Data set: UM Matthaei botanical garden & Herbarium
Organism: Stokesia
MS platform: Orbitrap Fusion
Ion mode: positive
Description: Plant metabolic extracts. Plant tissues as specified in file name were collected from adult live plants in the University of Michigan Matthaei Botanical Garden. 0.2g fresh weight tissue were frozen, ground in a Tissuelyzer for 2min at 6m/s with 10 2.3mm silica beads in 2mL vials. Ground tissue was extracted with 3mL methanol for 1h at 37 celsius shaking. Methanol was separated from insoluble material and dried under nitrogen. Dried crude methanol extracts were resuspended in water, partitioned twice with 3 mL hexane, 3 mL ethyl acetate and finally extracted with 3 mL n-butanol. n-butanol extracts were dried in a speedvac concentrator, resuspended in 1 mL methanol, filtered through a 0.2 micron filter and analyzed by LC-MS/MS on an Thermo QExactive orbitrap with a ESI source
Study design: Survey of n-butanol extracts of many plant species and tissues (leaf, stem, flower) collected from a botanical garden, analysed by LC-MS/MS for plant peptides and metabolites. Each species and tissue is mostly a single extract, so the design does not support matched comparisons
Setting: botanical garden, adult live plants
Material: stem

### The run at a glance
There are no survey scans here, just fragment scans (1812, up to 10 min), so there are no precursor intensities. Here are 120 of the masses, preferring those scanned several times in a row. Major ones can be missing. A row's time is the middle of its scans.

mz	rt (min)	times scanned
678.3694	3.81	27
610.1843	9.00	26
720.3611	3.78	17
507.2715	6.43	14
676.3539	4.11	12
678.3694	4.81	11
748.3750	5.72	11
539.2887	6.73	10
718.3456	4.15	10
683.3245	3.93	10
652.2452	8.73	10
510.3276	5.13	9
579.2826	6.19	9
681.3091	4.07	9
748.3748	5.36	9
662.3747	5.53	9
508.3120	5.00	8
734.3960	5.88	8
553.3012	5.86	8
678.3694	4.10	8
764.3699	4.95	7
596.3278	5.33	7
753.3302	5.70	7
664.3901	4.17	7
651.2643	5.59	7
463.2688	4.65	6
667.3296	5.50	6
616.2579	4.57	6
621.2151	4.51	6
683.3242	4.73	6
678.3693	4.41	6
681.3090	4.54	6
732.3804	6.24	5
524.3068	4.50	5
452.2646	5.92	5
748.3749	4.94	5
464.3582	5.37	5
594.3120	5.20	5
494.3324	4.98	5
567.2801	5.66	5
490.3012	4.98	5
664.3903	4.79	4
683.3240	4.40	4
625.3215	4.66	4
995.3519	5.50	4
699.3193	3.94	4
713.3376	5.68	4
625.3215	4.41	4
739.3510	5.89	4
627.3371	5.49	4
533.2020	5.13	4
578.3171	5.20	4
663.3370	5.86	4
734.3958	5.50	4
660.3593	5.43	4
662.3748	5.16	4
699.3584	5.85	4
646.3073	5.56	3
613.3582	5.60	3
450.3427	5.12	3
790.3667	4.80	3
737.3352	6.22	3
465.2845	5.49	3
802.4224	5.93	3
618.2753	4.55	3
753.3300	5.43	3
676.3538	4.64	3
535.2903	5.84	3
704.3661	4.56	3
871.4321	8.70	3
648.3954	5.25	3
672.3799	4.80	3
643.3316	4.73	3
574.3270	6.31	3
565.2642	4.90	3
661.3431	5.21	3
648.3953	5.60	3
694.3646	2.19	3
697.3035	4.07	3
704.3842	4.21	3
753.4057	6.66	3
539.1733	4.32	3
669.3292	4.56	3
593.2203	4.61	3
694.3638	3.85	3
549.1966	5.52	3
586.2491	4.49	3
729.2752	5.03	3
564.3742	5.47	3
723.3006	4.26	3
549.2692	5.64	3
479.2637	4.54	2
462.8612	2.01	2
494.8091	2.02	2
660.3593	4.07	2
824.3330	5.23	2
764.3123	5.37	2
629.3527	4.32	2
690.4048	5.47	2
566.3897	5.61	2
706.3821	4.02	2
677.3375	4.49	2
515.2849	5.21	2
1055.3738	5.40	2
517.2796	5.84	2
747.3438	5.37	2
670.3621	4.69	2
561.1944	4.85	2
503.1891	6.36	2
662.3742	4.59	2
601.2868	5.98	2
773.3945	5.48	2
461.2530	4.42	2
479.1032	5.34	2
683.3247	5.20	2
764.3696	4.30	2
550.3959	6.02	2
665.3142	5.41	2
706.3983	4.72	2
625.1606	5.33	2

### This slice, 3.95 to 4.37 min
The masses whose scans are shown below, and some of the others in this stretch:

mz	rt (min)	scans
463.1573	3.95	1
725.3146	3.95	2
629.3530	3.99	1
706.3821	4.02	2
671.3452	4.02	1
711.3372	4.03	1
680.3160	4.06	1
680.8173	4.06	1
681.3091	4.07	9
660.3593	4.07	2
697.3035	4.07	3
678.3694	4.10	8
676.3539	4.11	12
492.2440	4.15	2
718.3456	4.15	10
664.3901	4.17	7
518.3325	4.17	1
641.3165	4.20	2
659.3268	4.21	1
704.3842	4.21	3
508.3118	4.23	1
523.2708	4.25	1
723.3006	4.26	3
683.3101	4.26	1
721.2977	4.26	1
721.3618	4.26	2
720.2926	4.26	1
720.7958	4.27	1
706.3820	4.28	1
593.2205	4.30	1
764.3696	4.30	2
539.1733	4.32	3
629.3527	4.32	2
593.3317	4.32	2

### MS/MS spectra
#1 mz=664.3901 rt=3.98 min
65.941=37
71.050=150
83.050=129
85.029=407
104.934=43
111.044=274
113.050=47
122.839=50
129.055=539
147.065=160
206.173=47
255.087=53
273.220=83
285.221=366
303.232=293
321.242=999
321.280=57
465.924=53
Ion C32H58NO13+, likely [M+NH4]+ of C32H54O13; structure open. Class: Prenol lipids.
Annotated peaks:
- 321.280 C21H37O2+
- 321.242 C20H33O3+
- 303.232 C20H31O2+
- 285.221 C20H29O+
- 273.220 C19H29O+
- 255.087 C12H15O6+
- 147.065 C6H11O4+
- 129.055 C6H9O3+
- 111.044 C6H7O2+
- 85.029 C4H5O2+
- 83.050 C5H7O+
- 71.050 C4H7O+

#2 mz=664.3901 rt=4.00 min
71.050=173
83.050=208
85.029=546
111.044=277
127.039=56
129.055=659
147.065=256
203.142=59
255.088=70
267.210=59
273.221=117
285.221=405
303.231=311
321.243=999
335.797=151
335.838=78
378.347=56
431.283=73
Ion C32H58NO13+, likely [M+NH4]+ of C32H54O13; structure open. Class: Prenol lipids.
Annotated peaks:
- 321.243 C20H33O3+
- 303.231 C20H31O2+
- 285.221 C20H29O+
- 273.221 C19H29O+
- 267.210 C20H27+
- 203.142 C14H19O+
- 147.065 C6H11O4+
- 129.055 C6H9O3+
- 127.039 C6H7O3+
- 111.044 C6H7O2+
- 85.029 C4H5O2+
- 83.050 C5H7O+
- 71.050 C4H7O+

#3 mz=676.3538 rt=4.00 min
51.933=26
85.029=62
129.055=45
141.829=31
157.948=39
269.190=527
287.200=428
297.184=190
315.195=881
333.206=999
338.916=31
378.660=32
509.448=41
Ion C32H54NO14+, likely [M+NH4]+ of C32H50O14; structure open. Class: Prenol lipids.
Annotated peaks:
- 333.206 C20H29O4+
- 315.195 C20H27O3+
- 297.184 C20H25O2+
- 287.200 C19H27O2+
- 269.190 C19H25O+
- 129.055 C6H9O3+
- 85.029 C4H5O2+

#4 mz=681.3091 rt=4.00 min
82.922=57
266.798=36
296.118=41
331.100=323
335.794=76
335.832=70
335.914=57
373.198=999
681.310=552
Comes out with scan 3, and together they fit one molecule, C32H50O14, as [M+NH4]+ there and [M+Na]+ here. So this ion is probably C32H50NaO14+.
Annotated peaks:
- 681.310 precursor
- 373.198 C20H30NaO5+
- 331.100 C12H20NaO9+

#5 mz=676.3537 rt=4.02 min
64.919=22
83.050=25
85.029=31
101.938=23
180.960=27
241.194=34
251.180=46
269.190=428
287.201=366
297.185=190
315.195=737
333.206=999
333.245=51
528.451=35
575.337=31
Ion C32H54NO14+, likely [M+NH4]+ of C32H50O14; structure open. Class: Prenol lipids.
Annotated peaks:
- 333.206 C20H29O4+
- 315.195 C20H27O3+
- 297.185 C20H25O2+
- 287.201 C19H27O2+
- 269.190 C19H25O+
- 251.180 C19H23+

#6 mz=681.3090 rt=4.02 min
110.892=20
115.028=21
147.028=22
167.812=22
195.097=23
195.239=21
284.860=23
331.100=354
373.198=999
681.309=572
Appears at about the same time as scan 3, and the two masses fit one molecule, C32H50O14, as [M+NH4]+ there and [M+Na]+ here. The ion is then C32H50NaO14+.
Annotated peaks:
- 681.309 precursor
- 373.198 C20H30NaO5+
- 331.100 C12H20NaO9+

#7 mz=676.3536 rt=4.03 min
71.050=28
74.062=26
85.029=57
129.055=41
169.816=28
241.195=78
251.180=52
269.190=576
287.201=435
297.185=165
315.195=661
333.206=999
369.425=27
Ion C32H54NO14+, likely [M+NH4]+ of C32H50O14; structure open. Class: Prenol lipids.
Annotated peaks:
- 333.206 C20H29O4+
- 315.195 C20H27O3+
- 297.185 C20H25O2+
- 287.201 C19H27O2+
- 269.190 C19H25O+
- 251.180 C19H23+
- 241.195 C18H25+
- 129.055 C6H9O3+
- 85.029 C4H5O2+

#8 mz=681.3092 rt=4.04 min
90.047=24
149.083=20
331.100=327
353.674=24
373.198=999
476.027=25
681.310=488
Comes out with scan 3, and together they fit one molecule, C32H50O14, as [M+NH4]+ there and [M+Na]+ here. That would make the ion C32H50NaO14+.
Annotated peaks:
- 681.310 precursor
- 373.198 C20H30NaO5+
- 331.100 C12H20NaO9+

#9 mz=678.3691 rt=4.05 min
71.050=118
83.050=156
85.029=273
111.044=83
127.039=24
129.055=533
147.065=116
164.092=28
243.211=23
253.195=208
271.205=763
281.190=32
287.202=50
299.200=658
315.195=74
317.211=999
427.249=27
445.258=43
Ion C32H56NO14+, likely [M+NH4]+ of C32H52O14; structure open. Class: Prenol lipids.
Annotated peaks:
- 317.211 C20H29O3+
- 315.195 C20H27O3+
- 299.200 C20H27O2+
- 287.202 C19H27O2+
- 271.205 C19H27O+
- 253.195 C19H25+
- 147.065 C6H11O4+
- 129.055 C6H9O3+
- 111.044 C6H7O2+
- 85.029 C4H5O2+
- 83.050 C5H7O+
- 71.050 C4H7O+

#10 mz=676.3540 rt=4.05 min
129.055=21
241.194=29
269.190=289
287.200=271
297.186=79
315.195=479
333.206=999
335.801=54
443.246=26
Ion C32H54NO14+, likely [M+NH4]+ of C32H50O14; structure open. Class: Prenol lipids.
Annotated peaks:
- 333.206 C20H29O4+
- 315.195 C20H27O3+
- 297.186 C20H25O2+
- 287.200 C19H27O2+
- 269.190 C19H25O+

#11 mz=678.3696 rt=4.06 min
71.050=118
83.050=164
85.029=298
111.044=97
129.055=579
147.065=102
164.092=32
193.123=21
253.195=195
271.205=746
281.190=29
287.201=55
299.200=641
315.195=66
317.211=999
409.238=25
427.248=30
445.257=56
Ion C32H56NO14+, likely [M+NH4]+ of C32H52O14; structure open. Class: Prenol lipids.
Annotated peaks:
- 317.211 C20H29O3+
- 315.195 C20H27O3+
- 299.200 C20H27O2+
- 287.201 C19H27O2+
- 271.205 C19H27O+
- 253.195 C19H25+
- 147.065 C6H11O4+
- 129.055 C6H9O3+
- 111.044 C6H7O2+
- 85.029 C4H5O2+
- 83.050 C5H7O+
- 71.050 C4H7O+

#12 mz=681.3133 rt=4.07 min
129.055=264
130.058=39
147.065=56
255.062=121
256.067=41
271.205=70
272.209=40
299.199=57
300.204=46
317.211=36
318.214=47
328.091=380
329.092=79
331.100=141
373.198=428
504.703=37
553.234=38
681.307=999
Elutes with scan 3, and together they fit one molecule, C32H50O14, as [M+NH4]+ there and [M+Na]+ here. The ion is then C32H50NaO14+.
Annotated peaks:
- 681.307 precursor
- 373.198 C20H30NaO5+
- 331.100 C12H20NaO9+
- 328.091 C16H17NaO6+•
- 317.211 C20H29O3+
- 299.199 C18H28NaO2+
- 271.205 C19H27O+
- 255.062 C13H12NaO4+
- 147.065 C6H11O4+
- 129.055 C6H9O3+

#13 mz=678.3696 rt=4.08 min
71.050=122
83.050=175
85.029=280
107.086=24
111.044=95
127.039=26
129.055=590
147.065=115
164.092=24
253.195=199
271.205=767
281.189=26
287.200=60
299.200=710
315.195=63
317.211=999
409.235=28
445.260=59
Ion C32H56NO14+, likely [M+NH4]+ of C32H52O14; structure open. Class: Prenol lipids.
Annotated peaks:
- 317.211 C20H29O3+
- 315.195 C20H27O3+
- 299.200 C20H27O2+
- 287.200 C19H27O2+
- 271.205 C19H27O+
- 253.195 C19H25+
- 147.065 C6H11O4+
- 129.055 C6H9O3+
- 111.044 C6H7O2+
- 85.029 C4H5O2+
- 83.050 C5H7O+
- 71.050 C4H7O+

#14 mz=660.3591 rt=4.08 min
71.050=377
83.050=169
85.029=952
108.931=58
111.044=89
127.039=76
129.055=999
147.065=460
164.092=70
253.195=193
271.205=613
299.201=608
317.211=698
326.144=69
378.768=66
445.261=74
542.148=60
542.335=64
Ion C32H54NO13+, likely [M+NH4]+ of C32H50O13; structure open. Class: Prenol lipids.
Annotated peaks:
- 542.335 C28H48NO9+
- 326.144 C12H24NO9+
- 317.211 C20H29O3+
- 299.201 C20H27O2+
- 271.205 C19H27O+
- 253.195 C19H25+
- 164.092 C6H14NO4+
- 147.065 C6H11O4+
- 129.055 C6H9O3+
- 127.039 C6H7O3+
- 111.044 C6H7O2+
- 85.029 C4H5O2+
- 83.050 C5H7O+
- 71.050 C4H7O+

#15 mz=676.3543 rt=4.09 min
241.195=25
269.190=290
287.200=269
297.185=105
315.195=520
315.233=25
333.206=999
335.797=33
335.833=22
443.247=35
Ion C32H54NO14+, likely [M+NH4]+ of C32H50O14; structure open. Class: Prenol lipids.
Annotated peaks:
- 333.206 C20H29O4+
- 315.195 C20H27O3+
- 297.185 C20H25O2+
- 287.200 C19H27O2+
- 269.190 C19H25O+

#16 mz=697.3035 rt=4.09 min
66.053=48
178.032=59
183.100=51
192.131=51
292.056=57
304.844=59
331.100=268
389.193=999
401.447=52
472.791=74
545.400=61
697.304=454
Ion formula probably C32H50NaO15+.
Annotated peaks:
- 697.304 precursor
- 389.193 C20H30NaO6+
- 331.100 C12H20NaO9+
- 183.100 C8H16NaO3+

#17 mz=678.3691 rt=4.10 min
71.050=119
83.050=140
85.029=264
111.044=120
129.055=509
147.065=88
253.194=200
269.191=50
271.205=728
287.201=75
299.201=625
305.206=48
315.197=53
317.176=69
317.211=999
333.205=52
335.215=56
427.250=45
Ion C32H56NO14+, likely [M+NH4]+ of C32H52O14; structure open. Class: Prenol lipids.
Annotated peaks:
- 333.205 C20H29O4+
- 317.211 C20H29O3+
- 317.176 C19H25O4+
- 315.197 C20H27O3+
- 299.201 C20H27O2+
- 287.201 C19H27O2+
- 271.205 C19H27O+
- 269.191 C19H25O+
- 253.194 C19H25+
- 147.065 C6H11O4+
- 129.055 C6H9O3+
- 111.044 C6H7O2+
- 85.029 C4H5O2+
- 83.050 C5H7O+
- 71.050 C4H7O+

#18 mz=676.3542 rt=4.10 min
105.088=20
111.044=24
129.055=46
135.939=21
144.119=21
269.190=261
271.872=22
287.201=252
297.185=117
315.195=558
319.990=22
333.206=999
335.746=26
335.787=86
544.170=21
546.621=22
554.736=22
Ion C32H54NO14+, likely [M+NH4]+ of C32H50O14; structure open. Class: Prenol lipids.
Annotated peaks:
- 333.206 C20H29O4+
- 315.195 C20H27O3+
- 297.185 C20H25O2+
- 287.201 C19H27O2+
- 269.190 C19H25O+
- 129.055 C6H9O3+

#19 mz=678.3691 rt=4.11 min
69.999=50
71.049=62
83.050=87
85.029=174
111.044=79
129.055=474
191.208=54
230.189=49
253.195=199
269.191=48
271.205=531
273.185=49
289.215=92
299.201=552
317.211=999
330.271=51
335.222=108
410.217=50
Ion C32H56NO14+, likely [M+NH4]+ of C32H52O14; structure open. Class: Prenol lipids.
Annotated peaks:
- 410.217 C21H32NO7+
- 335.222 C20H31O4+
- 317.211 C20H29O3+
- 299.201 C20H27O2+
- 289.215 C19H29O2+
- 273.185 C18H25O2+
- 271.205 C19H27O+
- 269.191 C19H25O+
- 253.195 C19H25+
- 129.055 C6H9O3+
- 111.044 C6H7O2+
- 85.029 C4H5O2+
- 83.050 C5H7O+
- 71.049 C4H7O+

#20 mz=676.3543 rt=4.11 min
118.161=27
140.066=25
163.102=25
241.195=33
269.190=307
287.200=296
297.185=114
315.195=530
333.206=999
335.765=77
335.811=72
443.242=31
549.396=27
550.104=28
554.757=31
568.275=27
Ion C32H54NO14+, likely [M+NH4]+ of C32H50O14; structure open. Class: Prenol lipids.
Annotated peaks:
- 333.206 C20H29O4+
- 315.195 C20H27O3+
- 297.185 C20H25O2+
- 287.200 C19H27O2+
- 269.190 C19H25O+

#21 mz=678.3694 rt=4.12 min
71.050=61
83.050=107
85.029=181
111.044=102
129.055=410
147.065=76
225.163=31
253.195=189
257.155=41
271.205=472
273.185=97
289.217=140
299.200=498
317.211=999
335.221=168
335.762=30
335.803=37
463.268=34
Ion C32H56NO14+, likely [M+NH4]+ of C32H52O14; structure open. Class: Prenol lipids.
Annotated peaks:
- 335.221 C20H31O4+
- 317.211 C20H29O3+
- 299.200 C20H27O2+
- 289.217 C19H29O2+
- 273.185 C18H25O2+
- 271.205 C19H27O+
- 257.155 C17H21O2+
- 253.195 C19H25+
- 147.065 C6H11O4+
- 129.055 C6H9O3+
- 111.044 C6H7O2+
- 85.029 C4H5O2+
- 83.050 C5H7O+
- 71.050 C4H7O+

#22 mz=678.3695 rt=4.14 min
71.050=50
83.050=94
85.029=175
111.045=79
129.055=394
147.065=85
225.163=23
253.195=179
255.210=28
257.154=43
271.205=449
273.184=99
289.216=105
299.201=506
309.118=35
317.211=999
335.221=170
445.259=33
Ion C32H56NO14+, likely [M+NH4]+ of C32H52O14; structure open. Class: Prenol lipids.
Annotated peaks:
- 335.221 C20H31O4+
- 317.211 C20H29O3+
- 299.201 C20H27O2+
- 289.216 C19H29O2+
- 273.184 C18H25O2+
- 271.205 C19H27O+
- 257.154 C17H21O2+
- 253.195 C19H25+
- 147.065 C6H11O4+
- 129.055 C6H9O3+
- 111.045 C6H7O2+
- 85.029 C4H5O2+
- 83.050 C5H7O+
- 71.050 C4H7O+

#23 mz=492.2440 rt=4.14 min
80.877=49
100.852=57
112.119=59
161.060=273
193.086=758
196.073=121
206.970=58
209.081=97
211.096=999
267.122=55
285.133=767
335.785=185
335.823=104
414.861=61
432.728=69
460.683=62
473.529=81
Ion C22H38NO11+, likely [M+NH4]+ of C22H34O11; structure open. This scan alone may not settle the call.
Annotated peaks:
- 285.133 C14H21O6+
- 267.122 C14H19O5+
- 211.096 C11H15O4+
- 209.081 C11H13O4+
- 196.073 C10H12O4+•
- 193.086 C11H13O3+
- 161.060 C10H9O2+

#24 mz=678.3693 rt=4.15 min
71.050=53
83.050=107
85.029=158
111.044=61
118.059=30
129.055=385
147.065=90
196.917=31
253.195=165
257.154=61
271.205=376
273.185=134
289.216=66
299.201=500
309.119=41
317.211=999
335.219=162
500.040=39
Ion C32H56NO14+, likely [M+NH4]+ of C32H52O14; structure open. Class: Prenol lipids.
Annotated peaks:
- 317.211 C20H29O3+
- 309.119 C12H21O9+
- 299.201 C20H27O2+
- 289.216 C19H29O2+
- 273.185 C18H25O2+
- 271.205 C19H27O+
- 257.154 C17H21O2+
- 253.195 C19H25+
- 147.065 C6H11O4+
- 129.055 C6H9O3+
- 111.044 C6H7O2+
- 85.029 C4H5O2+
- 83.050 C5H7O+
- 71.050 C4H7O+

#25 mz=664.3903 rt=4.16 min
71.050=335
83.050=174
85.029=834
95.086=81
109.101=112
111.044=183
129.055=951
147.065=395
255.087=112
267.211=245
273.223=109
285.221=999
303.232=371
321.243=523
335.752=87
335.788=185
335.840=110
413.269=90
Ion C32H58NO13+, likely [M+NH4]+ of C32H54O13; structure open. Class: Prenol lipids.
Annotated peaks:
- 321.243 C20H33O3+
- 303.232 C20H31O2+
- 285.221 C20H29O+
- 273.223 C19H29O+
- 267.211 C20H27+
- 255.087 C12H15O6+
- 147.065 C6H11O4+
- 129.055 C6H9O3+
- 111.044 C6H7O2+
- 109.101 C8H13+
- 95.086 C7H11+
- 85.029 C4H5O2+
- 83.050 C5H7O+
- 71.050 C4H7O+

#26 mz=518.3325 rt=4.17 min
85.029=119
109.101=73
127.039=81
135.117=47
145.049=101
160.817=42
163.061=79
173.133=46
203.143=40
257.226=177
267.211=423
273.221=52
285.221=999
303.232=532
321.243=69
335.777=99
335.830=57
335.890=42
Ion C26H48NO9+, likely [M+NH4]+ of C26H44O9; structure open. Some main peaks are unassigned, so the spectrum may be mixed.

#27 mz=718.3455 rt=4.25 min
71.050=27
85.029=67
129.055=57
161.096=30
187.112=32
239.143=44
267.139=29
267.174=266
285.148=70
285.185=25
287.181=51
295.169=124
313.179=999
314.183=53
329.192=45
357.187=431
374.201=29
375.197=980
Low-mass fragments fit 129.055 C6H9O3+, 85.029 C4H5O2+. No formula scored well. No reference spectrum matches.

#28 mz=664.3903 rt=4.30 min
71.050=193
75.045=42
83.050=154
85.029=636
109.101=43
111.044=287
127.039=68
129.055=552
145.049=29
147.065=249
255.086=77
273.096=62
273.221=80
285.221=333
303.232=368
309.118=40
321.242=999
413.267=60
Ion C32H58NO13+, likely [M+NH4]+ of C32H54O13; structure open. Class: Prenol lipids.
Annotated peaks:
- 321.242 C20H33O3+
- 303.232 C20H31O2+
- 285.221 C20H29O+
- 273.221 C19H29O+
- 255.086 C12H15O6+
- 147.065 C6H11O4+
- 129.055 C6H9O3+
- 127.039 C6H7O3+
- 111.044 C6H7O2+
- 109.101 C8H13+
- 85.029 C4H5O2+
- 83.050 C5H7O+
- 75.045 C3H7O2+
- 71.050 C4H7O+

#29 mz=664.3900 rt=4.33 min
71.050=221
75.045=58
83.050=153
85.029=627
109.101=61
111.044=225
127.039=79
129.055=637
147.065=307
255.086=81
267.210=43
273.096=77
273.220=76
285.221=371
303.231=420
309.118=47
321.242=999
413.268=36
Ion C32H58NO13+, likely [M+NH4]+ of C32H54O13; structure open. Class: Prenol lipids.
Annotated peaks:
- 321.242 C20H33O3+
- 309.118 C12H21O9+
- 303.231 C20H31O2+
- 285.221 C20H29O+
- 273.096 C12H17O7+
- 267.210 C20H27+
- 255.086 C12H15O6+
- 147.065 C6H11O4+
- 129.055 C6H9O3+
- 127.039 C6H7O3+
- 111.044 C6H7O2+
- 109.101 C8H13+
- 85.029 C4H5O2+
- 83.050 C5H7O+
- 75.045 C3H7O2+
- 71.050 C4H7O+

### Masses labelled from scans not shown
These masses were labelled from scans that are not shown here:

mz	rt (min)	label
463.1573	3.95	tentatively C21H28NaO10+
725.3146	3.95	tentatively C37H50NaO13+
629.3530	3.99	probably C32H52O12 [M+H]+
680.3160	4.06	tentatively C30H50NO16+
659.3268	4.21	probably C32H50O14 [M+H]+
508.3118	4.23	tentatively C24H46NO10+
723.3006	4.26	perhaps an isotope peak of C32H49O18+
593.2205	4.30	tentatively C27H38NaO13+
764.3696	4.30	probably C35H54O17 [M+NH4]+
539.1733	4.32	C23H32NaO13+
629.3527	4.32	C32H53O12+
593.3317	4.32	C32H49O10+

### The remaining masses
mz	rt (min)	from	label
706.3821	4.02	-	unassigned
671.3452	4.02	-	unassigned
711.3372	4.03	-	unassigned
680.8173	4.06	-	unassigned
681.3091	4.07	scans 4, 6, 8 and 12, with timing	probably [M+Na]+ of the molecule that gives 676.3539 (C32H50O14)
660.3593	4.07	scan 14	probably C32H50O13 [M+NH4]+
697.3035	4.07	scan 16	tentatively C32H50NaO15+
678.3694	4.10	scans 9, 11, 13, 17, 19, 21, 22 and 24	probably C32H52O14 [M+NH4]+
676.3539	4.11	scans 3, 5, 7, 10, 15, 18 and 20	probably C32H50O14 [M+NH4]+
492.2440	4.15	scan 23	probably C22H34O11 [M+NH4]+
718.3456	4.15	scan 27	unassigned
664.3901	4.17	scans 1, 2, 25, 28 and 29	probably C32H54O13 [M+NH4]+
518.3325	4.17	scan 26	probably C26H44O9 [M+NH4]+ (the spectrum may be mixed)
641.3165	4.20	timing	probably [M+H-H2O]+ of the molecule that gives 659.3268 (C32H50O14)
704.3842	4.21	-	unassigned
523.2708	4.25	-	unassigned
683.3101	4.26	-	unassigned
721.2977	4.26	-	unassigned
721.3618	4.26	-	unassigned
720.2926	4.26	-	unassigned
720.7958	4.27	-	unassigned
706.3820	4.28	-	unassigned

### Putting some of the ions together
- At 4.11 min, 2 masses probably come from one molecule, C32H50O14: 676.3539 [M+NH4]+ and 681.3091 [M+Na]+.
- At 4.21 min, 2 masses probably come from one molecule, C32H50O14: 659.3268 [M+H]+ and 641.3165 [M+H-H2O]+.